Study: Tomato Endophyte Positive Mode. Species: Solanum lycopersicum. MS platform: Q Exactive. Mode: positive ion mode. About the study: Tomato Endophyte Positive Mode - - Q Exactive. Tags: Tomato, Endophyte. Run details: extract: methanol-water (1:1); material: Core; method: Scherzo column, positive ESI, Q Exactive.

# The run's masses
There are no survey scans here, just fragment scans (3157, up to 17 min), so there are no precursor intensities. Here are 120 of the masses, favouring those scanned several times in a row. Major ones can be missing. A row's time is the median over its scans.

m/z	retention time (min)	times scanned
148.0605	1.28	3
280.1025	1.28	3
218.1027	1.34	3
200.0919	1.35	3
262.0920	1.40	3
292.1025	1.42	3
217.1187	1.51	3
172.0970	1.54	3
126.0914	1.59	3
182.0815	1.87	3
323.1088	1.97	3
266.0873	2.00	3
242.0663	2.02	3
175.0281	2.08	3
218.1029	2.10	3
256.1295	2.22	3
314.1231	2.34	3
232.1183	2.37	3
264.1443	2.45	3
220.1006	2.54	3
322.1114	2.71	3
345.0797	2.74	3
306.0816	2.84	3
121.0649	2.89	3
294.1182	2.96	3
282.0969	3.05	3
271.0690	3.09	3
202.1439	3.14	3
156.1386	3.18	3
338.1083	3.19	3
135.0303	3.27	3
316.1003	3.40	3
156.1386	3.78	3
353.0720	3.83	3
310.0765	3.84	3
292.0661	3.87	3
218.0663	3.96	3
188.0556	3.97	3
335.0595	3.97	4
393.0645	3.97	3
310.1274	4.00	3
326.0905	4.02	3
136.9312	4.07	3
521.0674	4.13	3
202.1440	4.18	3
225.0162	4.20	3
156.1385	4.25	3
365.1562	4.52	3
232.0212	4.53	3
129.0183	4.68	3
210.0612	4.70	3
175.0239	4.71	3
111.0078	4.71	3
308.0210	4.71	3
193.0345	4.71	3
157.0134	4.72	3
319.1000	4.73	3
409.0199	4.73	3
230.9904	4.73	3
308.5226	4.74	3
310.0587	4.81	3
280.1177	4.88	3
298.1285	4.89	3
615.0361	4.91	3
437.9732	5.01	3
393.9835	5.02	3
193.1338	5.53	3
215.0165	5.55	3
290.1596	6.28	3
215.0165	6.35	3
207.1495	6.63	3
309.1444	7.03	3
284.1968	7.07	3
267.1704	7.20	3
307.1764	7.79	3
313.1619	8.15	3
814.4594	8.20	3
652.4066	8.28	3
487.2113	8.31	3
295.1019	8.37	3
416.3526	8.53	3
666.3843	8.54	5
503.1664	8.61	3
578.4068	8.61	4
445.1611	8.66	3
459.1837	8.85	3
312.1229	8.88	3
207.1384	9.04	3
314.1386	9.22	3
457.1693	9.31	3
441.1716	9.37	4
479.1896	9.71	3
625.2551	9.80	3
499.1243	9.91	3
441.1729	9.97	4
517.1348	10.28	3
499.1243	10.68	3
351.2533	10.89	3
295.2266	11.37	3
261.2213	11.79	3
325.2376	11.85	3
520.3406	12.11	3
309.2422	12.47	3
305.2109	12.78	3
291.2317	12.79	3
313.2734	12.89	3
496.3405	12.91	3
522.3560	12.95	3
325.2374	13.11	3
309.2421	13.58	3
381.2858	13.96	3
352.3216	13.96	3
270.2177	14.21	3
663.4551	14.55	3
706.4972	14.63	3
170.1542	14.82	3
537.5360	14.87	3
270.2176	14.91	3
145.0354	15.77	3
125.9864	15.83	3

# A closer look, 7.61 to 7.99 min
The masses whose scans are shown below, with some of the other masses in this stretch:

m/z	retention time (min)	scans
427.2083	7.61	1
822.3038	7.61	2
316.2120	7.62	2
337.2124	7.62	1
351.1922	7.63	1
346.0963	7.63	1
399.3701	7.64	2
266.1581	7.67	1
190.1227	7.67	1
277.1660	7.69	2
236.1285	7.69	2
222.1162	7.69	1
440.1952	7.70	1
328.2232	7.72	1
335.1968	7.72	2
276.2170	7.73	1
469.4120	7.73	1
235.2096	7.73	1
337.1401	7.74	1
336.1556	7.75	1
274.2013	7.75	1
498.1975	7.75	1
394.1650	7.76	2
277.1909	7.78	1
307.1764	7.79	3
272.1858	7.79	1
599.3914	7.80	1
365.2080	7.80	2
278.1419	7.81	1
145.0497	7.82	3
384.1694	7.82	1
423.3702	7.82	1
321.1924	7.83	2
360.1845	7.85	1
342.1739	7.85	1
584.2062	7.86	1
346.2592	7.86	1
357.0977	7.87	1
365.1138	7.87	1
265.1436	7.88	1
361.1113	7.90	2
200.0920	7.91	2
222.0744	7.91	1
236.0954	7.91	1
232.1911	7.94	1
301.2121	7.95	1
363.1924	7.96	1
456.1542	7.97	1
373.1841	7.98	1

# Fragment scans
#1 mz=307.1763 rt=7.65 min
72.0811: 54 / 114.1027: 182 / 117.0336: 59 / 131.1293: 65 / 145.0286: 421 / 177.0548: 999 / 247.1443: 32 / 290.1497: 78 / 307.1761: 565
Putatively Feruloyl agmatine (C15H22N4O3, [M+H]+): COc1cc(C=CC(=O)NCCCCN=C(N)N)ccc1O.
Fragment ions: 307.1761: C15H23N4O3+ (precursor); 177.0548: C10H9O3+ feruloyl acylium; 145.0286: C9H5O2+; 131.1293: C5H15N4+ (piece *NCCCCN=C(N)N); 114.1027: C5H12N3+ (piece *CCCCN=C(N)N); 72.0811: C4H10N+

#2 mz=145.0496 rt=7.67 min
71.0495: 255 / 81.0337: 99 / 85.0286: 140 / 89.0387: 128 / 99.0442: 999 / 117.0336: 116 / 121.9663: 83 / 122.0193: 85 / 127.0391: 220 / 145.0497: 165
Ion formula C6H9O4+; adduct and structure open.
Fragment ions: 145.0497: C6H9O4+ (precursor); 127.0391: C6H7O3+ (loss of H2O); 99.0442: C5H7O2+ (loss of CH2O2); 85.0286: C4H5O2+ (loss of C2H4O2); 81.0337: C5H5O+ (loss of CH2O2 + H2O); 71.0495: C4H7O+ (loss of C2H2O3)

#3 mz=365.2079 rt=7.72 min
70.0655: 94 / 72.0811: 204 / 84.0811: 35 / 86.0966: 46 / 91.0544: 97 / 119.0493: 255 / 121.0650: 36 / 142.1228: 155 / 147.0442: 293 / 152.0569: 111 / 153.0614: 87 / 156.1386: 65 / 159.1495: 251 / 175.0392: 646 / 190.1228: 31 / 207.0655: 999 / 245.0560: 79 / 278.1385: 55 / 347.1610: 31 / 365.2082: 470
Small ions: 159.1495 C8H19N2O+, 156.1386 C9H18NO+, 142.1228 C8H16NO+, 91.0544 C7H7+, 72.0811 C4H10N+, 70.0655 C4H8N+. Tentative formulas, best first: C19H29N2O5+, score 0.48.

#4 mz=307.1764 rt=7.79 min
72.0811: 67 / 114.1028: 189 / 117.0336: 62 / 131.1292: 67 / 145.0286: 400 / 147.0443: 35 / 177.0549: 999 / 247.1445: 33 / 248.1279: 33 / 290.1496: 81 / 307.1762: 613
Neutral formula C15H22N4O3 ([M+H]+); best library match Feruloyl agmatine, SMILES COc1cc(C=CC(=O)NCCCCN=C(N)N)ccc1O.
Fragment ions: 307.1762: C15H23N4O3+ (precursor); 177.0549: C10H9O3+ feruloyl acylium; 145.0286: C9H5O2+; 131.1292: C5H15N4+ (piece *NCCCCN=C(N)N); 114.1028: C5H12N3+ (piece *CCCCN=C(N)N); 72.0811: C4H10N+

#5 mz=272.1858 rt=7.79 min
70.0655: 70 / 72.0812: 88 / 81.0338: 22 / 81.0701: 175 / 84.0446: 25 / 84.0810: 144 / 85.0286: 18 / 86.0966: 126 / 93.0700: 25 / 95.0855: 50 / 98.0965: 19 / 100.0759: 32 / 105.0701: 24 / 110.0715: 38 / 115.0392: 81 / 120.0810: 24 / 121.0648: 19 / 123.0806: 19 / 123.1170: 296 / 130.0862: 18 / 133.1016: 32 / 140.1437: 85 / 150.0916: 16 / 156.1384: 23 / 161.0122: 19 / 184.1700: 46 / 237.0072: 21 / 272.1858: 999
Tentatively CC1(C)CC(OC(=O)CCCC(=O)O)CC(C)(C)N1 (C14H25NO4, [M+H]+).
Candidates for C14H25NO4 [M+H]+, with the chance of each: CC1(C)CC(OC(=O)CCCC(=O)O)CC(C)(C)N1, p=61%; CC(CC(=O)OC1CC(C)(C)NC(C)(C)C1)C(=O)O, p=4%; COC(=O)CCC(=O)OC1CC(C)(C)NC(C)(C)C1, p=3%; none of these, p=32%
Fragment ions: 272.1858: C14H26NO4+ (precursor); 184.1700: C11H22NO+ (loss of C3H4O3); 156.1384: C9H18NO+; 140.1437: C9H18N+; 133.1016: C10H13+; 130.0862: C6H12NO2+; 123.1170: C9H15+; 123.0806: C8H11O+; 121.0648: C8H9O+; 120.0810: C8H10N+; 115.0392: C5H7O3+; 105.0701: C8H9+; 100.0759: C5H10NO+; 98.0965: C6H12N+; 95.0855: C7H11+; 93.0700: C7H9+; 86.0966: C5H12N+; 85.0286: C4H5O2+; 84.0810: C5H10N+; 84.0446: C4H6NO+; 81.0701: C6H9+; 81.0338: C5H5O+; 72.0812: C4H10N+; 70.0655: C4H8N+

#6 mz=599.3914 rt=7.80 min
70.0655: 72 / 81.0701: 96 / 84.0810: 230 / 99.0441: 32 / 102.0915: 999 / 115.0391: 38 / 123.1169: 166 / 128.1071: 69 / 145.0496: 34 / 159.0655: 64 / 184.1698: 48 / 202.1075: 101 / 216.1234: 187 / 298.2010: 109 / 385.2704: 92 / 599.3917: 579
Tentative formulas, best first: C31H55N2O9+, score 0.55. Under C31H55N2O9+: fragments: 385.2704 C20H37N2O5+, 298.2010 C16H28NO4+, 216.1234 C10H18NO4+, 202.1075 C9H16NO4+, 184.1698 C11H22NO+, 159.0655 C7H11O4+, 128.1071 C7H14NO+, 123.1169 C9H15+, 102.0915 C5H12NO+, 84.0810 C5H10N+, 81.0701 C6H9+, 70.0655 C4H8N+.

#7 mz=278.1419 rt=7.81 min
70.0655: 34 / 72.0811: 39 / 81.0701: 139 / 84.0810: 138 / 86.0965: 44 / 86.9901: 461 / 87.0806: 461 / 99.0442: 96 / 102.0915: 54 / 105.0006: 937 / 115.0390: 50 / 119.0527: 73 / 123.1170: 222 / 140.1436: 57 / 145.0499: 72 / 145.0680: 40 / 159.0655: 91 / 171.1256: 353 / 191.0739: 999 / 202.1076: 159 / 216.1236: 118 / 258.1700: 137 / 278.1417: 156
Tentative formulas, best first: C12H24NO4S+, score 0.77. The first would be C12H23NO4S as [M+H]+. Under C12H24NO4S+: fragment formulas: 216.1236 C10H18NO4+, 202.1076 C9H16NO4+, 191.0739 C8H15O3S+, 159.0655 C7H11O4+, 145.0499 C6H9O4+, 140.1436 C9H18N+, 123.1170 C9H15+, 119.0527 C5H11OS+, 115.0390 C5H7O3+, 105.0006 C3H5O2S+, 102.0915 C5H12NO+, 99.0442 C5H7O2+, 87.0806 C5H11O+, 86.9901 C3H3OS+, 86.0965 C5H12N+, 84.0810 C5H10N+, 81.0701 C6H9+.

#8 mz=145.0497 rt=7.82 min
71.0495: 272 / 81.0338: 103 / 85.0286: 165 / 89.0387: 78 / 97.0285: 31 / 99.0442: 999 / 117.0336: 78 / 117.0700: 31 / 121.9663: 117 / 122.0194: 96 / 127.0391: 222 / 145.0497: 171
Ion formula C6H9O4+; adduct and structure open.
Fragment ions: 145.0497: C6H9O4+ (precursor); 127.0391: C6H7O3+ (loss of H2O); 99.0442: C5H7O2+ (loss of CH2O2); 85.0286: C4H5O2+ (loss of C2H4O2); 81.0338: C5H5O+ (loss of CH2O2 + H2O); 71.0495: C4H7O+ (loss of C2H2O3)

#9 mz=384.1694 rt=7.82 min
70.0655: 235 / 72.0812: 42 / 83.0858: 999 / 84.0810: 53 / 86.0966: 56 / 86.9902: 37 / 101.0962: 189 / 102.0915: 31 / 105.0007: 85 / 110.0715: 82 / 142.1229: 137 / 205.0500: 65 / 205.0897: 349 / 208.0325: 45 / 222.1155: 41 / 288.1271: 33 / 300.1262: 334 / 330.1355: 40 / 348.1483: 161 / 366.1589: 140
Ion formula probably C15H30NO8S+. A better scan would help confirm this.
Candidates for C15H29NO8S [M+H]+, with the chance of each: NC(CSCCCCCCOC1OC(CO)C(O)C(O)C1O)C(=O)O (in silico), p=11%; none of these, p=89%
Fragment ions: 366.1589: C15H28NO7S+ (loss of H2O); 348.1483: C15H26NO6S+ (loss of 2 H2O); 300.1262: C14H22NO4S+; 222.1155: C9H20NO3S+; 205.0897: C9H17O3S+; 205.0500: C11H9O4+; 142.1229: C8H16NO+; 105.0007: C3H5O2S+; 101.0962: C6H13O+; 86.0966: C5H12N+; 84.0810: C5H10N+; 83.0858: C6H11+; 72.0812: C4H10N+; 70.0655: C4H8N+

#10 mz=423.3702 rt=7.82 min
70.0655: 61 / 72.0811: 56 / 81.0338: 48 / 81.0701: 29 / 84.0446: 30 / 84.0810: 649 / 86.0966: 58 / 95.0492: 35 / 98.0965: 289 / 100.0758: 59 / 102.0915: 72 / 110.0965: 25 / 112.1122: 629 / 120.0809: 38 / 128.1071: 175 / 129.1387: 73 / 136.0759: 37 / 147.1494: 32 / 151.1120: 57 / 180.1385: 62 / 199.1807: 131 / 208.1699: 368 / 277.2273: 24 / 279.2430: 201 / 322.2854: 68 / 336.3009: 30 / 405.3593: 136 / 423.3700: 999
Ion formula probably C24H47N4O2+.
Candidates for C24H46N4O2 [M+H]+, with the chance of each: CCCCCC=CC=CC(=O)NCCCNCCCCNCCCNC(=O)CCC (in silico), p=10%; none of these, p=90%
Fragment ions: 423.3700: C24H47N4O2+ (precursor); 405.3593: C24H45N4O+ (loss of H2O); 336.3009: C20H38N3O+ (loss of C4H9NO); 322.2854: C19H36N3O+; 279.2430: C17H31N2O+; 208.1699: C13H22NO+; 199.1807: C11H23N2O+; 180.1385: C11H18NO+; 151.1120: C10H15O+; 147.1494: C7H19N2O+; 136.0759: C8H10NO+; 129.1387: C7H17N2+; 128.1071: C7H14NO+; 120.0809: C8H10N+; 112.1122: C7H14N+; 102.0915: C5H12NO+; 100.0758: C5H10NO+; 98.0965: C6H12N+; 95.0492: C6H7O+; 86.0966: C5H12N+; 84.0810: C5H10N+; 84.0446: C4H6NO+; 81.0701: C6H9+; 81.0338: C5H5O+; 72.0811: C4H10N+; 70.0655: C4H8N+

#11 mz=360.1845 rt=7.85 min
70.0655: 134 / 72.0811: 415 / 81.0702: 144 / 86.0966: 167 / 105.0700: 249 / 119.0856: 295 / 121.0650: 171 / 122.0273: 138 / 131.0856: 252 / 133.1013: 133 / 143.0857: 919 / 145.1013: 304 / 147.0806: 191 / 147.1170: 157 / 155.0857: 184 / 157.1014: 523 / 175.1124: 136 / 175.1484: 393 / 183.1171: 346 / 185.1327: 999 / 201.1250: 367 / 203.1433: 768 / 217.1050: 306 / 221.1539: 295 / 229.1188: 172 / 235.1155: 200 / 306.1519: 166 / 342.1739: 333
Ion formula probably C17H30NO5S+.
Fragment ions: 342.1739: C17H28NO4S+ (loss of H2O); 306.1519: C17H24NO2S+ (loss of 3 H2O); 235.1155: C14H19OS+; 221.1539: C14H21O2+; 217.1050: C14H17S+; 203.1433: C14H19O+; 185.1327: C14H17+; 183.1171: C14H15+; 175.1484: C13H19+; 175.1124: C12H15O+; 157.1014: C12H13+; 155.0857: C12H11+; 147.1170: C11H15+; 147.0806: C10H11O+; 145.1013: C11H13+; 143.0857: C11H11+; 133.1013: C10H13+; 131.0856: C10H11+; 122.0273: C3H8NO2S+; 121.0650: C8H9O+; 119.0856: C9H11+; 105.0700: C8H9+; 86.0966: C5H12N+; 81.0702: C6H9+; 72.0811: C4H10N+; 70.0655: C4H8N+

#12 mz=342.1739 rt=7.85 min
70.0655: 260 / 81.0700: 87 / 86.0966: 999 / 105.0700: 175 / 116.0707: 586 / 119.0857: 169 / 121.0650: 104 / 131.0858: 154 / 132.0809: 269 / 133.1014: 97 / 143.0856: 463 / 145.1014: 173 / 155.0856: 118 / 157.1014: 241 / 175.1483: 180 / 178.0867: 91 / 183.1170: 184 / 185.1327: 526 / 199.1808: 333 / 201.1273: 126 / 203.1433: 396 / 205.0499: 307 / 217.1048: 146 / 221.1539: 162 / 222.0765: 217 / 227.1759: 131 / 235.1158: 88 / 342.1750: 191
Ion formula probably C17H28NO4S+. This ion alone may not settle the call.
Fragment ions: 342.1750: C17H28NO4S+ (precursor); 235.1158: C14H19OS+; 222.0765: C11H12NO4+; 221.1539: C14H21O2+; 217.1048: C14H17S+; 203.1433: C14H19O+; 201.1273: C14H17O+; 185.1327: C14H17+; 183.1170: C14H15+; 178.0867: C10H12NO2+; 175.1483: C13H19+; 157.1014: C12H13+; 155.0856: C12H11+; 145.1014: C11H13+; 143.0856: C11H11+; 133.1014: C10H13+; 132.0809: C9H10N+; 131.0858: C10H11+; 121.0650: C8H9O+; 119.0857: C9H11+; 116.0707: C5H10NO2+; 105.0700: C8H9+; 86.0966: C5H12N+; 81.0700: C6H9+; 70.0655: C4H8N+

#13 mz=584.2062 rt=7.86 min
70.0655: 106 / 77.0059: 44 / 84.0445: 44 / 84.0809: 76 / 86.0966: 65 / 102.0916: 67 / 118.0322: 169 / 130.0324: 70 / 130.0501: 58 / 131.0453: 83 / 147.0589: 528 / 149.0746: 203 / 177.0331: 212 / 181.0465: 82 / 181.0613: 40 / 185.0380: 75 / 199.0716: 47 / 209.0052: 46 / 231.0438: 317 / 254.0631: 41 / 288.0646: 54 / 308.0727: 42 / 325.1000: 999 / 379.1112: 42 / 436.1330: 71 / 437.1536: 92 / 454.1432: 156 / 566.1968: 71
Likely formula C21H37N5O10S2 ([M+H]+, ion C21H38N5O10S2+).
Candidates for C21H37N5O10S2 [M+H]+, with the chance of each: CC(C)(CO)C(O)C(=O)NCCC(=O)NCCSSCC(NC(=O)CCC(N)C(=O)O)C(=O)NCC(=O)O (in silico), p=20%; none of these, p=80%
Fragment ions: 566.1968: C21H36N5O9S2+ (loss of H2O); 454.1432: C15H28N5O7S2+; 199.0716: C8H11N2O4+; 149.0746: C5H13N2OS+; 147.0589: C5H11N2OS+; 131.0453: C4H7N2O3+; 130.0501: C5H8NO3+; 130.0324: C5H8NOS+; 118.0322: C4H8NOS+; 102.0916: C5H12NO+; 86.0966: C5H12N+; 84.0809: C5H10N+; 84.0445: C4H6NO+; 77.0059: C2H5OS+; 70.0655: C4H8N+

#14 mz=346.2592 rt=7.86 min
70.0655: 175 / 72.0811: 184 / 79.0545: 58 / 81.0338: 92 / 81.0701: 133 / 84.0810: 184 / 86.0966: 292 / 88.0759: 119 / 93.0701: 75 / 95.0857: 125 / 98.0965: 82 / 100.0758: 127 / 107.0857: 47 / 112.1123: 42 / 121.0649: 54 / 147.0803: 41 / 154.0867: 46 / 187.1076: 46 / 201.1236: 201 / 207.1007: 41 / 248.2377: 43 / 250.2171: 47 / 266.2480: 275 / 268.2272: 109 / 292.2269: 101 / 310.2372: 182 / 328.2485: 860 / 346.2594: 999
Likely formula C18H35NO5 ([M+H]+, ion C18H36NO5+).
Candidates for C18H35NO5 [M+H]+, with the chance of each: CC1NC(CCC(O)CCCCCCC(O)CC(=O)O)CCC1O, p=36%; OCCCCC(O)CCCCC=CCCC1NC(CO)C(O)C1O (in silico), p=4%; OCCCC(O)CCCCCC=CCCC1NC(CO)C(O)C1O (in silico), p=3%; none of these, p=57%
Fragment ions: 346.2594: C18H36NO5+ (precursor); 328.2485: C18H34NO4+ (loss of H2O); 310.2372: C18H32NO3+ (loss of 2 H2O); 292.2269: C18H30NO2+ (loss of 3 H2O); 268.2272: C16H30NO2+ (loss of C2H6O3); 266.2480: C17H32NO+ (loss of CH4O4); 250.2171: C16H28NO+; 248.2377: C17H30N+; 154.0867: C8H12NO2+; 147.0803: C10H11O+; 121.0649: C8H9O+; 112.1123: C7H14N+; 107.0857: C8H11+; 100.0758: C5H10NO+; 98.0965: C6H12N+; 95.0857: C7H11+; 93.0701: C7H9+; 88.0759: C4H10NO+; 86.0966: C5H12N+; 84.0810: C5H10N+; 81.0701: C6H9+; 81.0338: C5H5O+; 79.0545: C6H7+; 72.0811: C4H10N+; 70.0655: C4H8N+

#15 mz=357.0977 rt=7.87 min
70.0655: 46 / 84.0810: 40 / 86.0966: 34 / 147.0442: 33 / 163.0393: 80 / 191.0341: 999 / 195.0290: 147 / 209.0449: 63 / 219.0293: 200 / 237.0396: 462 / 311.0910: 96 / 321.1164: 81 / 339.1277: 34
Likely formula C19H16O7 ([M+H]+, ion C19H17O7+).
Fragment ions: 311.0910: C18H15O5+ (loss of CH2O2); 237.0396: C11H9O6+; 219.0293: C11H7O5+; 209.0449: C10H9O5+; 195.0290: C9H7O5+; 191.0341: C10H7O4+; 163.0393: C9H7O3+

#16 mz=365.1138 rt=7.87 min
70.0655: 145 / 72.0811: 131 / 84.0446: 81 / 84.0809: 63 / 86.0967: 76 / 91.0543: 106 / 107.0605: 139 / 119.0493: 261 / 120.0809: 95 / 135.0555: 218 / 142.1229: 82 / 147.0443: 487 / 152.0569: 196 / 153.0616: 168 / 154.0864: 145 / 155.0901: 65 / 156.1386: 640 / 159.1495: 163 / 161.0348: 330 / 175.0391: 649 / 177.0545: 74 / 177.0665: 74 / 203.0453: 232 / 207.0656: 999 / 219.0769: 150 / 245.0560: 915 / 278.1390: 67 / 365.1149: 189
Ion formula probably C20H17N2O5+.
Fragment ions: 365.1149: C20H17N2O5+ (precursor); 245.0560: C12H9N2O4+; 219.0769: C11H11N2O3+; 207.0656: C11H11O4+; 203.0453: C10H7N2O3+; 177.0665: C9H9N2O2+; 177.0545: C10H9O3+; 175.0391: C10H7O3+; 161.0348: C8H5N2O2+; 147.0443: C9H7O2+; 135.0555: C7H7N2O+; 120.0809: C8H10N+; 119.0493: C8H7O+; 107.0605: C6H7N2+; 91.0543: C7H7+; 84.0446: C4H6NO+; 70.0655: C4H8N+

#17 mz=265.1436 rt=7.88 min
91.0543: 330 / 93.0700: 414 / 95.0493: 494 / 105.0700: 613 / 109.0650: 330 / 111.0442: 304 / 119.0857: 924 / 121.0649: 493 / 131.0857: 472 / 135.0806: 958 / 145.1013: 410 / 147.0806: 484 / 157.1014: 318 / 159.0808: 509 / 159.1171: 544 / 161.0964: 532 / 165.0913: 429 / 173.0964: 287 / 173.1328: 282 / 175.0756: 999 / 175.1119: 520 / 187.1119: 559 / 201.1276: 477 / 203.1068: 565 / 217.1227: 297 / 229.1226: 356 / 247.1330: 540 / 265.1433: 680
Ion formula C15H21O4+; adduct and structure open.
Fragment ions: 265.1433: C15H21O4+ (precursor); 247.1330: C15H19O3+ (loss of H2O); 229.1226: C15H17O2+ (loss of 2 H2O); 217.1227: C14H17O2+ (loss of CH4O2); 203.1068: C13H15O2+ (loss of C2H6O2); 201.1276: C14H17O+ (loss of CH2O2 + H2O); 187.1119: C13H15O+ (loss of C2H6O3); 175.1119: C12H15O+ (loss of C3H6O3); 175.0756: C11H11O2+ (loss of C4H10O2); 173.1328: C13H17+ (loss of C2H4O4); 173.0964: C12H13O+ (loss of C3H8O3); 165.0913: C10H13O2+; 161.0964: C11H13O+; 159.1171: C12H15+; 159.0808: C11H11O+; 157.1014: C12H13+; 147.0806: C10H11O+; 145.1013: C11H13+; 135.0806: C9H11O+; 131.0857: C10H11+; 121.0649: C8H9O+; 119.0857: C9H11+; 111.0442: C6H7O2+; 109.0650: C7H9O+; 105.0700: C8H9+; 95.0493: C6H7O+; 93.0700: C7H9+; 91.0543: C7H7+

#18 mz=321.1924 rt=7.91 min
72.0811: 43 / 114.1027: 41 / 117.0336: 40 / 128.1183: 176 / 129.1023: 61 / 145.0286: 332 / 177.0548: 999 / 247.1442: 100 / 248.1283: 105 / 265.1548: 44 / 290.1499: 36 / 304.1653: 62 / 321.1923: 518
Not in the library, but it fragments like Feruloyl agmatine (COc1cc(C=CC(=O)NCCCCN=C(N)N)ccc1O) offset by +14.0157 = +CH2. So [M+H]+ of C16H24N4O3. The link is tentative.
Fragment ions: 321.1923: C16H25N4O3+ (precursor); 304.1653: C16H22N3O3+ (loss of NH3); 290.1499: C15H20N3O3+ (loss of CH5N); 248.1283: C14H18NO3+ (loss of C2H7N3); 247.1442: C14H19N2O2+ (loss of C2H6N2O); 177.0548: C10H9O3+; 145.0286: C9H5O2+; 129.1023: C6H13N2O+; 128.1183: C6H14N3+; 117.0336: C8H5O+; 114.1027: C5H12N3+

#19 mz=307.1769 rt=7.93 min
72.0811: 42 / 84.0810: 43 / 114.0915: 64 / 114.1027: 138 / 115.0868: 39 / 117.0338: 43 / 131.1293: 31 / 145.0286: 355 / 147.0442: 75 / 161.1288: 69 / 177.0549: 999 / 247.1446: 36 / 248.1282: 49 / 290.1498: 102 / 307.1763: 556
C15H22N4O3, [M+H]+: Feruloyl agmatine or an isomer (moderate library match). COc1cc(C=CC(=O)NCCCCN=C(N)N)ccc1O.
Fragment ions: 307.1763: C15H23N4O3+ (precursor); 177.0549: C10H9O3+; 145.0286: C9H5O2+; 131.1293: C5H15N4+; 114.1027: C5H12N3+; 72.0811: C4H10N+

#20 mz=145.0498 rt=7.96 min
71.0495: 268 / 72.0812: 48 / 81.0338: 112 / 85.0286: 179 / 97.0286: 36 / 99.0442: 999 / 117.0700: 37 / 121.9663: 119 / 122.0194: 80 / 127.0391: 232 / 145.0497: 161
Ion formula C6H9O4+; adduct and structure open.
Fragment ions: 145.0497: C6H9O4+ (precursor); 127.0391: C6H7O3+ (loss of H2O); 99.0442: C5H7O2+ (loss of CH2O2); 85.0286: C4H5O2+ (loss of C2H4O2); 81.0338: C5H5O+ (loss of CH2O2 + H2O); 71.0495: C4H7O+ (loss of C2H2O3)

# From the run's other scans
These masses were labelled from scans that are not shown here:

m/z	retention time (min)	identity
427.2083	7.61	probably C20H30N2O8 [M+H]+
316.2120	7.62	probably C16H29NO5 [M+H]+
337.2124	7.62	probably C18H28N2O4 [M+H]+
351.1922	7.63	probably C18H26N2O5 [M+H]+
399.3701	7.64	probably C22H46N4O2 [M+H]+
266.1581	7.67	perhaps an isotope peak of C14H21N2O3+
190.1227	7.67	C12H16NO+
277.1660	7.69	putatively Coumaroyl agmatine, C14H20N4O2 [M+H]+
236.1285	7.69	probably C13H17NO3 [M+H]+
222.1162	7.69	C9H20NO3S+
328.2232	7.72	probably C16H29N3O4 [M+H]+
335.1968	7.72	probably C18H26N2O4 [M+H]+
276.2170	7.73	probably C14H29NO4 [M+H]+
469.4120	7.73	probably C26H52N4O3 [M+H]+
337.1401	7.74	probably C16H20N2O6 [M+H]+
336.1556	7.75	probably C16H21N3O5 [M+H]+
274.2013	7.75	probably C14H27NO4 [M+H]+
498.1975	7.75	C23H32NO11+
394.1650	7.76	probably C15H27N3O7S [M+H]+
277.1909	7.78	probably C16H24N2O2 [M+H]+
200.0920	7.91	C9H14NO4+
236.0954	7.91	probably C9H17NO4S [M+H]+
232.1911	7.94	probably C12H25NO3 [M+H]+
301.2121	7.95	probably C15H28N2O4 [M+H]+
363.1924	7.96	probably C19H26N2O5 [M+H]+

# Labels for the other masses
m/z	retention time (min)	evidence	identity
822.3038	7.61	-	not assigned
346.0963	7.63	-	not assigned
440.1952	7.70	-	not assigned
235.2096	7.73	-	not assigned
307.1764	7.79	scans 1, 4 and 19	putatively Feruloyl agmatine, C15H22N4O3 [M+H]+
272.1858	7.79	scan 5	tentatively CC1(C)CC(OC(=O)CCCC(=O)O)CC(C)(C)N1, C14H25NO4 [M+H]+
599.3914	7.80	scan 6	not assigned
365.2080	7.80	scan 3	not assigned
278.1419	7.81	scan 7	not assigned
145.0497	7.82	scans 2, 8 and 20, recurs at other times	C6H9O4+ (perhaps background, or a peak's tail)
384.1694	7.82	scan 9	tentatively C15H30NO8S+
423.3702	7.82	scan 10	tentatively C24H47N4O2+
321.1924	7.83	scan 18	probably C16H24N4O3 [M+H]+
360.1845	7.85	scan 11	tentatively C17H30NO5S+
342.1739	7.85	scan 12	tentatively C17H28NO4S+
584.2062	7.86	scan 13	probably C21H37N5O10S2 [M+H]+
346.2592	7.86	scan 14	probably C18H35NO5 [M+H]+
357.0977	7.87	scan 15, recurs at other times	probably C19H16O7 [M+H]+ (perhaps background, or a peak's tail)
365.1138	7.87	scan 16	tentatively C20H17N2O5+
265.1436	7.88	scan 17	C15H21O4+
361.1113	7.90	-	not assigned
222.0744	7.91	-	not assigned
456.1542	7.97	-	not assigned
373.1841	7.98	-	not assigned